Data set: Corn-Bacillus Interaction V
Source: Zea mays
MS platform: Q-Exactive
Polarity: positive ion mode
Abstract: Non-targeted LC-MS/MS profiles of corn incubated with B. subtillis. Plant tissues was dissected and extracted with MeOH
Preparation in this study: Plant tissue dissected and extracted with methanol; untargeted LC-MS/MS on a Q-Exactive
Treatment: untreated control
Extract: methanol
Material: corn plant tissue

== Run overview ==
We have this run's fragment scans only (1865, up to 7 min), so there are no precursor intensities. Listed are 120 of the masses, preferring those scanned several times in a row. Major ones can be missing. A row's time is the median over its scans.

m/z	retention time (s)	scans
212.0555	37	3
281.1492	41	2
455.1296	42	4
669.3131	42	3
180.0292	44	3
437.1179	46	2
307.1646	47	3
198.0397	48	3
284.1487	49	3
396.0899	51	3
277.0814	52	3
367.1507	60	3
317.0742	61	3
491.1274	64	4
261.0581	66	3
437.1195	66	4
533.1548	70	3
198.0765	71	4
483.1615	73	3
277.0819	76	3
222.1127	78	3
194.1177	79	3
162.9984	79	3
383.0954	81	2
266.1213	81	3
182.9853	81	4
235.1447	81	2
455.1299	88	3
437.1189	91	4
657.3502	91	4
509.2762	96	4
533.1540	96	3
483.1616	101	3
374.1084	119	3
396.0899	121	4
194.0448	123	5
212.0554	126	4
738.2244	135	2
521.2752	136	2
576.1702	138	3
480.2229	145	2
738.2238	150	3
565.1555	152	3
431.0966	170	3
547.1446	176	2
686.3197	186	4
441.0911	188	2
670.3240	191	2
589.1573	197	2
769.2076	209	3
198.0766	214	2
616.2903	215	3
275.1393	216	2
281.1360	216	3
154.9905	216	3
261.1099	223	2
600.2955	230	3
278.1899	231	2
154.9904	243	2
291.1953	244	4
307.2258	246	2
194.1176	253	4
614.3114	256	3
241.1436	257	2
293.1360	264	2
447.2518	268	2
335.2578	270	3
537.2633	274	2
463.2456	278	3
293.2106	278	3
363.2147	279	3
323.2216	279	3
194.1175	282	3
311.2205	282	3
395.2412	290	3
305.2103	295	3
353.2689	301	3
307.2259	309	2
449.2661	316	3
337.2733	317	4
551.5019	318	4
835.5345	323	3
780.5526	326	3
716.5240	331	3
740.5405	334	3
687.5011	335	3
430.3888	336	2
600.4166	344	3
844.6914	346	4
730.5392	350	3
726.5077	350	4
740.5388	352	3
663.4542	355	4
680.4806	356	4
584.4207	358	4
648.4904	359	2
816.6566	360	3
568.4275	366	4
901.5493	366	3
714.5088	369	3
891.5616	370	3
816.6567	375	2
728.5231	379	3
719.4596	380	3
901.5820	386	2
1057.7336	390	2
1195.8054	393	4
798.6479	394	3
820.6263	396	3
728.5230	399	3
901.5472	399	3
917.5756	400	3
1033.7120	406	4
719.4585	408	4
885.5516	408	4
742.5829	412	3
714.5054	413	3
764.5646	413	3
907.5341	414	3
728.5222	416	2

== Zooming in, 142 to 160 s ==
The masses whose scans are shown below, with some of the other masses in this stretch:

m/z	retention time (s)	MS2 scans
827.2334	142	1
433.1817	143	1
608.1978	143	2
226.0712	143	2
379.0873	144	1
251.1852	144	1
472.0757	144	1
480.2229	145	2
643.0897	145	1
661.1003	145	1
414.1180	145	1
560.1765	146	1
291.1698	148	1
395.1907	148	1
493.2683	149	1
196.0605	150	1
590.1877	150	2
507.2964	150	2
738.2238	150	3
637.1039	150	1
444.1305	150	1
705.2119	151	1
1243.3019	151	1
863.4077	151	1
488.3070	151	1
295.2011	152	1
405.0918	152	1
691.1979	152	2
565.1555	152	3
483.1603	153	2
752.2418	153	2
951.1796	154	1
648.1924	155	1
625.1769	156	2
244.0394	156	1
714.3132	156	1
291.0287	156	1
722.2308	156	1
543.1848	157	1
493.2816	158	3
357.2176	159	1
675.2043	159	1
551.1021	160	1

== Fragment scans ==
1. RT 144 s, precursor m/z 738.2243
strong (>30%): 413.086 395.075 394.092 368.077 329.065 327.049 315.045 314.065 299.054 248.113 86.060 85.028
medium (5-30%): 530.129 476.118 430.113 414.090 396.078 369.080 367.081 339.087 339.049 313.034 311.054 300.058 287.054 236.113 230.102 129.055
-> C33H40NO18+; most likely C33H39NO18 as [M+H]+. No structure assigned. (p = 0.90). Likely class: Flavonoids.
Fragment ions: m/z 85.028 C4H5O2+; m/z 86.060 C4H8NO+; m/z 129.055 C6H9O3+; m/z 230.102 C10H16NO5+; m/z 236.113 C9H18NO6+; m/z 248.113 C10H18NO6+; m/z 287.054 C15H11O6+; m/z 299.054 C16H11O6+; m/z 311.054 C17H11O6+; m/z 313.034 C16H9O7+; m/z 314.065 C16H12NO6+; m/z 327.049 C17H11O7+; m/z 329.065 C17H13O7+; m/z 339.049 C18H11O7+; m/z 339.087 C19H15O6+; m/z 367.081 C20H15O7+; m/z 368.077 C19H14NO7+; m/z 394.092 C21H16NO7+; m/z 395.075 C21H15O8+; m/z 413.086 C21H17O9+; m/z 430.113 C21H20NO9+; m/z 476.118 C22H22NO11+; m/z 530.129 C25H24NO12+

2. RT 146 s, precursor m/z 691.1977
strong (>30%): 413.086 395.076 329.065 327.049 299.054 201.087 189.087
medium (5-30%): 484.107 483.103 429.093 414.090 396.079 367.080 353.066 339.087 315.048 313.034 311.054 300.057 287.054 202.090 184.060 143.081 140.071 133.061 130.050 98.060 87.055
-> Low-mass fragments fit 143.081 C6H11N2O2+, 130.050 C5H8NO3+, 87.055 C3H7N2O+.

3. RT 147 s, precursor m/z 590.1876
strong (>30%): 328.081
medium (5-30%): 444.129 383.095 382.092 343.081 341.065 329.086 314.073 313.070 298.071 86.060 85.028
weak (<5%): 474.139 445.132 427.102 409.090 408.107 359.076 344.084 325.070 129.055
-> Tentative composition C28H32NO13+. (p = 0.59).
Fragment ions: m/z 85.028 C4H5O2+; m/z 86.060 C4H8NO+; m/z 298.071 C16H12NO5+; m/z 313.070 C17H13O6+; m/z 328.081 C17H14NO6+; m/z 341.065 C18H13O7+; m/z 343.081 C18H15O7+; m/z 359.076 C18H15O8+; m/z 382.092 C20H16NO7+; m/z 427.102 C22H19O9+; m/z 444.129 C22H22NO9+

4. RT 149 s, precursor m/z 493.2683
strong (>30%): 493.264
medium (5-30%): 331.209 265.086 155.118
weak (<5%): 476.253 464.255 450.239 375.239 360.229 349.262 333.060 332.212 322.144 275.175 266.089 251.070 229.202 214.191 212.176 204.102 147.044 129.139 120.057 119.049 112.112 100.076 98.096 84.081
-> Low-mass fragments fit 129.139 C7H17N2+, 112.112 C7H14N+, 98.096 C6H12N+, 84.081 C5H10N+. Possible markers: 84.081 (lysine or pipecolate immonium).

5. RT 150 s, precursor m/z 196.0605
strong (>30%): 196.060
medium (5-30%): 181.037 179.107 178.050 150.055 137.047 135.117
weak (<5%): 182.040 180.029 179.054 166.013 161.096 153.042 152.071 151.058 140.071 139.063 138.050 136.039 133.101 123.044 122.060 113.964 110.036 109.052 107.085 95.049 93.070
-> C9H10NO4+; most likely C9H9NO4 as [M+H]+. No structure assigned. (p = 0.97).
Chance of each structure for C9H9NO4 [M+H]+: 5,6-dimethoxy-1H-2,1-benzoxazol-3-one, COc1cc2[nH]oc(=O)c2cc1OC (8%); 5,6-dimethoxy-3H-1,3-benzoxazol-2-one, COc1cc2[nH]c(=O)oc2cc1OC (6%); 2-Hydroxy-6,7-dimethoxybenzoxazole, COc1ccc2[nH]c(=O)oc2c1OC (6%); other (80%)
Fragment ions: m/z 93.070 C7H9+; m/z 95.049 C6H7O+; m/z 122.060 C7H8NO+ (C2H2O3 lost); m/z 123.044 C7H7O2+ (C2H3NO2 lost); m/z 136.039 C7H6NO2+ (C2H4O2 lost); m/z 137.047 C7H7NO2+•; m/z 140.071 C7H10NO2+ (C2O2 lost); m/z 150.055 C8H8NO2+ (CH2O2 lost); m/z 178.050 C9H8NO3+ (H2O lost); m/z 181.037 C8H7NO4+•; m/z 196.060 precursor

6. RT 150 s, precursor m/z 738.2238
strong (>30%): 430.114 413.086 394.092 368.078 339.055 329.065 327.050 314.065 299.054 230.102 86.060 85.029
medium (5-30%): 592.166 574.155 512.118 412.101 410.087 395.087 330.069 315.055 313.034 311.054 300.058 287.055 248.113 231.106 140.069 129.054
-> C33H40NO18+; most likely C33H39NO18 as [M+H]+. No structure assigned. (p = 0.90).
Fragment ions: m/z 85.029 C4H5O2+; m/z 86.060 C4H8NO+; m/z 129.054 C6H9O3+; m/z 230.102 C10H16NO5+; m/z 248.113 C10H18NO6+; m/z 287.055 C15H11O6+; m/z 299.054 C16H11O6+; m/z 311.054 C17H11O6+; m/z 313.034 C16H9O7+; m/z 314.065 C16H12NO6+; m/z 315.055 C9H15O12+; m/z 327.050 C17H11O7+; m/z 329.065 C17H13O7+; m/z 339.055 C11H15O12+; m/z 368.078 C19H14NO7+; m/z 394.092 C21H16NO7+; m/z 410.087 C21H16NO8+; m/z 412.101 C21H18NO8+; m/z 413.086 C21H17O9+; m/z 430.114 C21H20NO9+; m/z 512.118 C25H22NO11+; m/z 574.155 C27H28NO13+; m/z 592.166 C27H30NO14+

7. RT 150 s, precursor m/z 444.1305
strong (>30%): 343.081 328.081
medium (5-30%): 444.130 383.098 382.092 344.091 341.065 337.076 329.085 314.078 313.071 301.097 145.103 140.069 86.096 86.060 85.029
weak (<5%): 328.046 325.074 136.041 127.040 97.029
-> Low-mass fragments fit 86.096 C5H12N+, 86.060 C4H8NO+, 85.029 C4H5O2+.

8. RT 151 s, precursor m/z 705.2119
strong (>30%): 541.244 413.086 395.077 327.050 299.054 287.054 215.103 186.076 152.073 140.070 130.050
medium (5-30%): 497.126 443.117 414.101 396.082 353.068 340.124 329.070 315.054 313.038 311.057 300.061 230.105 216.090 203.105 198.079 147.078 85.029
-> Low-mass fragments fit 130.050 C5H8NO3+, 85.029 C4H5O2+.

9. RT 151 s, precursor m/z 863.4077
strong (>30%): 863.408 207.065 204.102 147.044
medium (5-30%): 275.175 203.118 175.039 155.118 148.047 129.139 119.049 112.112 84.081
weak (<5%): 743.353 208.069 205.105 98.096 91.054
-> Low-mass fragments fit 129.139 C7H17N2+, 112.112 C7H14N+, 84.081 C5H10N+.

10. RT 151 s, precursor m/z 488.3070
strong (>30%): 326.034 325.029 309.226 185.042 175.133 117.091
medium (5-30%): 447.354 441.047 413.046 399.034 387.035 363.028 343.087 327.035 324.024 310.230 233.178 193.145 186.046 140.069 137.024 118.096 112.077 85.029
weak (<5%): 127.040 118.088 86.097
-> Ion formula C21H46NO11+; adduct and structure open. A better scan would help confirm this.

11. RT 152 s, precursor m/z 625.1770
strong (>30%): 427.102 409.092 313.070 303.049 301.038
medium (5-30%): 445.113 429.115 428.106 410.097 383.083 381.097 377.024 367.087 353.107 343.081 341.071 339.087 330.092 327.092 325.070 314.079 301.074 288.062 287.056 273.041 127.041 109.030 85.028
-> Ion formula C28H33O16+; adduct and structure open. (p = 1.00). Likely class: Flavonoids.
Fragment ions: m/z 85.028 C4H5O2+; m/z 273.041 C14H9O6+; m/z 287.056 C15H11O6+; m/z 288.062 C15H12O6+•; m/z 301.038 C8H13O12+; m/z 303.049 C15H11O7+; m/z 313.070 C17H13O6+; m/z 314.079 C17H14O6+•; m/z 325.070 C18H13O6+; m/z 327.092 C11H19O11+; m/z 339.087 C19H15O6+; m/z 341.071 C11H17O12+; m/z 343.081 C18H15O7+; m/z 353.107 C13H21O11+; m/z 367.087 C13H19O12+; m/z 381.097 C21H17O7+; m/z 383.083 C13H19O13+; m/z 427.102 C22H19O9+; m/z 445.113 C22H21O10+

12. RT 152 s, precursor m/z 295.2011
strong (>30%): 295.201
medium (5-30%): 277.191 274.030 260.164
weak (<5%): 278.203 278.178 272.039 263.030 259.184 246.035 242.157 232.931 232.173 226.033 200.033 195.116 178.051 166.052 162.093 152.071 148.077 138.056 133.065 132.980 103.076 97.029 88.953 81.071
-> Neutral losses: H2O to 277.191, H2O + NH3 to 260.164. Low-mass fragments fit 152.071 C8H10NO2+, 97.029 C5H5O2+, 81.071 C6H9+.

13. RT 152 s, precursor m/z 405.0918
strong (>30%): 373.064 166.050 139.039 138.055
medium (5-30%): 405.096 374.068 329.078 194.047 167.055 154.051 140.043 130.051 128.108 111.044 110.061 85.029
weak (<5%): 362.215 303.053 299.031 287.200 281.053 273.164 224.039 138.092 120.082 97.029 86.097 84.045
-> Neutral losses: CH4O to 373.064. Low-mass fragments fit 154.051 C7H8NO3+, 130.051 C5H8NO3+, 110.061 C6H8NO+, 85.029 C4H5O2+. Ranked ion formulas (unconfirmed): C18H17N2O9+ 0.20.

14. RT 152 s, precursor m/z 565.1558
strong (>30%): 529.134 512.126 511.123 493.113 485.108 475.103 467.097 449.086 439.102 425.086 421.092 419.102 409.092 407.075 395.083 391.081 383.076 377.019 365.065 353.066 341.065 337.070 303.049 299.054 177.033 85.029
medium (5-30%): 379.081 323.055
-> C26H29O14+; most likely C26H28O14 as [M+H]+. No structure assigned. (p = 0.94).
Fragment ions: m/z 85.029 C4H5O2+; m/z 299.054 C16H11O6+; m/z 303.049 C15H11O7+; m/z 323.055 C18H11O6+; m/z 337.070 C19H13O6+; m/z 341.065 C18H13O7+; m/z 353.066 C19H13O7+; m/z 383.076 C20H15O8+; m/z 395.083 C14H19O13+; m/z 421.092 C23H17O8+; m/z 439.102 C23H19O9+; m/z 449.086 C24H17O9+; m/z 467.097 C24H19O10+; m/z 475.103 C26H19O9+; m/z 485.108 C24H21O11+; m/z 493.113 C26H21O10+; m/z 511.123 C26H23O11+ (3 H2O lost); m/z 529.134 C26H25O12+ (2 H2O lost)

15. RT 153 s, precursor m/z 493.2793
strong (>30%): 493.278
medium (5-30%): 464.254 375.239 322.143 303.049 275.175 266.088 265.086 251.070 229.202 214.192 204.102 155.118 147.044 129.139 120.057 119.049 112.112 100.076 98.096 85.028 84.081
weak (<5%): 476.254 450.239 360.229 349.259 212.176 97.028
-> Tentatively O=C1C2c3cc(ccc3OC2c2ccc(O)cc2)C2CC(O)=NCCCN1CCCCNCCCN2 or a related isomer (C28H36N4O4, [M+H]+). (p = 0.51).
Chance of each structure for C28H36N4O4 [M+H]+: O=C1C2c3cc(ccc3OC2c2ccc(O)cc2)C2CC(O)=NCCCN1CCCCNCCCN2 (35%); O=C1CC2NCCCNCCCCN(CCCN1)C(=O)C=Cc1ccc(O)c(c1)Oc1ccc2cc1 (12%); O=C1CC2NCCCNCCCCN(CCCN1)C(=O)C1c3c(cccc32)OC1c1ccc(O)cc1 (11%); O=C1CC2NCCCCNCCCN(CCCN1)C(=O)C1c3cc2ccc3OC1c1ccc(O)cc1 (6%); other (36%)
Fragment ions: m/z 84.081 C5H10N+; m/z 85.028 C4H5O2+; m/z 97.028 C5H5O2+; m/z 98.096 C6H12N+; m/z 100.076 C5H10NO+; m/z 112.112 C7H14N+; m/z 119.049 C8H7O+; m/z 120.057 C8H8O+•; m/z 129.139 C7H17N2+; m/z 147.044 C9H7O2+; m/z 155.118 C8H15N2O+; m/z 204.102 C12H14NO2+; m/z 212.176 C11H22N3O+; m/z 214.192 C11H24N3O+; m/z 229.202 C11H25N4O+; m/z 251.070 C16H11O3+; m/z 265.086 C17H13O3+; m/z 275.175 C16H23N2O2+; m/z 322.143 C20H20NO3+; m/z 360.229 C20H30N3O3+; m/z 375.239 C20H31N4O3+; m/z 450.239 C26H32N3O4+ (C2H5N lost); m/z 464.254 C27H34N3O4+ (CH3N lost); m/z 476.254 C28H34N3O4+ (NH3 lost); m/z 493.278 precursor

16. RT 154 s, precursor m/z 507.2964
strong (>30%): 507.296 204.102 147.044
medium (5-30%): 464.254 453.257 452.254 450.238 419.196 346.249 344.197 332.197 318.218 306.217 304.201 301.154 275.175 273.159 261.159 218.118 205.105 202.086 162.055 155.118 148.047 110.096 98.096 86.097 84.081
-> C29H39N4O4+; most likely C29H38N4O4 as [M+H]+. No structure assigned. (p = 0.88).
Fragment ions: m/z 84.081 C5H10N+; m/z 86.097 C5H12N+; m/z 98.096 C6H12N+; m/z 110.096 C7H12N+; m/z 147.044 C9H7O2+; m/z 155.118 C8H15N2O+; m/z 162.055 C9H8NO2+; m/z 202.086 C12H12NO2+; m/z 204.102 C12H14NO2+; m/z 218.118 C13H16NO2+; m/z 261.159 C15H21N2O2+; m/z 273.159 C16H21N2O2+; m/z 275.175 C16H23N2O2+; m/z 301.154 C17H21N2O3+; m/z 304.201 C17H26N3O2+; m/z 306.217 C17H28N3O2+; m/z 318.218 C18H28N3O2+; m/z 332.197 C18H26N3O3+; m/z 344.197 C19H26N3O3+; m/z 346.249 C20H32N3O2+; m/z 419.196 C25H27N2O4+ (C4H12N2 lost); m/z 450.238 C26H32N3O4+ (C3H7N lost); m/z 452.254 C26H34N3O4+ (C3H5N lost); m/z 464.254 C27H34N3O4+ (C2H5N lost); m/z 507.296 precursor

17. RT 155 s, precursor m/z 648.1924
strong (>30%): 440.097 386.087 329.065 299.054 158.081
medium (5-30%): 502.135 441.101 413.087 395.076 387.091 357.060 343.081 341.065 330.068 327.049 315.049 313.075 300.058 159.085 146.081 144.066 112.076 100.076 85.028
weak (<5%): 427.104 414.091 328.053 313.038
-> Tentative composition C30H34NO15+. A better scan would help confirm this. (p = 0.75).
Fragment ions: m/z 85.028 C4H5O2+; m/z 100.076 C5H10NO+; m/z 112.076 C6H10NO+; m/z 144.066 C6H10NO3+; m/z 146.081 C6H12NO3+; m/z 158.081 C7H12NO3+; m/z 299.054 C16H11O6+; m/z 313.075 C10H17O11+; m/z 315.049 C16H11O7+; m/z 327.049 C17H11O7+; m/z 329.065 C17H13O7+; m/z 341.065 C18H13O7+; m/z 343.081 C18H15O7+; m/z 357.060 C18H13O8+; m/z 386.087 C19H16NO8+; m/z 395.076 C21H15O8+; m/z 413.087 C21H17O9+; m/z 427.104 C22H19O9+; m/z 440.097 C22H18NO9+; m/z 502.135 C24H24NO11+

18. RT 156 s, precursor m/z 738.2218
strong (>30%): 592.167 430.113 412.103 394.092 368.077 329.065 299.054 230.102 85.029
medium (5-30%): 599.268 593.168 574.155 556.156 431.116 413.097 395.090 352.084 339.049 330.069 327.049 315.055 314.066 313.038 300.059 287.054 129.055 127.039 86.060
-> Tentative composition C33H40NO18+. (p = 0.56).
Fragment ions: m/z 85.029 C4H5O2+; m/z 86.060 C4H8NO+; m/z 127.039 C6H7O3+; m/z 129.055 C6H9O3+; m/z 230.102 C10H16NO5+; m/z 287.054 C15H11O6+; m/z 299.054 C16H11O6+; m/z 313.038 C9H13O12+; m/z 314.066 C16H12NO6+; m/z 315.055 C9H15O12+; m/z 327.049 C17H11O7+; m/z 329.065 C17H13O7+; m/z 339.049 C18H11O7+; m/z 352.084 C19H14NO6+; m/z 368.077 C19H14NO7+; m/z 394.092 C21H16NO7+; m/z 395.090 C25H15O5+; m/z 412.103 C21H18NO8+; m/z 413.097 C17H19NO11+•; m/z 430.113 C21H20NO9+; m/z 556.156 C28H28O12+•; m/z 574.155 C27H28NO13+; m/z 592.167 C27H30NO14+

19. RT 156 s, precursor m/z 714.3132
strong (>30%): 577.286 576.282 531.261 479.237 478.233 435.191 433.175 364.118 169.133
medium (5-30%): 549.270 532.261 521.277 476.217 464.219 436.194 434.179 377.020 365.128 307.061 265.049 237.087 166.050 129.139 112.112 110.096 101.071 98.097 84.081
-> Low-mass fragments fit 129.139 C7H17N2+, 112.112 C7H14N+, 110.096 C7H12N+, 101.071 C4H9N2O+, 98.097 C6H12N+, 84.081 C5H10N+. Possible markers: 84.081 (lysine or pipecolate immonium).

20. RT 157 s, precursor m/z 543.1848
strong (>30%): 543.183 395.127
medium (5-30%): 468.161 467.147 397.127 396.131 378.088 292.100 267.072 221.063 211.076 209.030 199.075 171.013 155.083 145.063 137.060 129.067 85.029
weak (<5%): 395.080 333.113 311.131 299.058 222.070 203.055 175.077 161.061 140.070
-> Tentative composition C26H32NaO11+. A better scan would help confirm this. (p = 0.76).
Chance of each structure for C26H32O11 [M+Na]+: Symplocosin, COc1cc(C2OCC3C(c4ccc(OC5OC(CO)C(O)C(O)C5O)c(OC)c4)OCC23)ccc1O (8%); COc1ccc(C2OCC3C(c4ccc(OC5OC(CO)C(O)C(O)C5O)cc4)OC(O)C23)cc1OC (3%); other (89%)
Fragment ions: m/z 85.029 C4H5O2+; m/z 137.060 C8H9O2+; m/z 145.063 C8H10NaO+; m/z 199.075 C13H11O2+; m/z 203.055 C8H11O6+; m/z 209.030 C6H9O8+; m/z 211.076 C14H11O2+; m/z 221.063 C6H14NaO7+; m/z 267.072 C9H15O9+; m/z 299.058 C7H16NaO11+; m/z 397.127 C20H22NaO7+; m/z 543.183 precursor

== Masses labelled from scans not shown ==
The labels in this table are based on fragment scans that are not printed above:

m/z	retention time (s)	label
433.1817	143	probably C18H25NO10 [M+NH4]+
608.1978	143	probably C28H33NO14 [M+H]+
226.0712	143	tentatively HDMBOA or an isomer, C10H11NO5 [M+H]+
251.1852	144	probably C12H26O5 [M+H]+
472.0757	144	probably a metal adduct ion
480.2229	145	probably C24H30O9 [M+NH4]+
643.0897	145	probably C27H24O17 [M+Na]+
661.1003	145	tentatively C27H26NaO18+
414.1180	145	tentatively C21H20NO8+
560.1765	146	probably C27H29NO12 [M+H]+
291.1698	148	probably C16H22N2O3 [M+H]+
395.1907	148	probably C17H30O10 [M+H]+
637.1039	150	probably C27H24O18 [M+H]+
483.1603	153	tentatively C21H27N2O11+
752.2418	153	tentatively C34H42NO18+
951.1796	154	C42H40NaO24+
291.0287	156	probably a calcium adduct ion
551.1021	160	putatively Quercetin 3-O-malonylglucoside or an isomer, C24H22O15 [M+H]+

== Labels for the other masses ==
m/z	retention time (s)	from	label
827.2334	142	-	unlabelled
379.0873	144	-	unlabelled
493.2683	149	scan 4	unlabelled
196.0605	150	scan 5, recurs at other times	probably C9H9NO4 [M+H]+ (perhaps background, or a peak's tail)
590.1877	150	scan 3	tentatively C28H32NO13+
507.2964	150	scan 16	probably C29H38N4O4 [M+H]+
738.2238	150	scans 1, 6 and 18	probably C33H39NO18 [M+H]+
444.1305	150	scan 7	unlabelled
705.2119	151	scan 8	unlabelled
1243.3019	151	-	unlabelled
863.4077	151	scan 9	unlabelled
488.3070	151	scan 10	probably C21H46NO11+
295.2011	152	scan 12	unlabelled
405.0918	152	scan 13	unlabelled
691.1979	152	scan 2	unlabelled
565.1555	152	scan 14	probably C26H28O14 [M+H]+
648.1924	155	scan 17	tentatively C30H34NO15+
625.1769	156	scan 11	C28H33O16+
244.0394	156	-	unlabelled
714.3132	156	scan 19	unlabelled
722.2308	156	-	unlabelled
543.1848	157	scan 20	tentatively C26H32NaO11+
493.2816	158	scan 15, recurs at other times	tentatively O=C1C2c3cc(ccc3OC2c2ccc(O)cc2)C2CC(O)=NCCCN1CCCCNCCCN2 or an isomer, C28H36N4O4 [M+H]+ (perhaps background, or a peak's tail)
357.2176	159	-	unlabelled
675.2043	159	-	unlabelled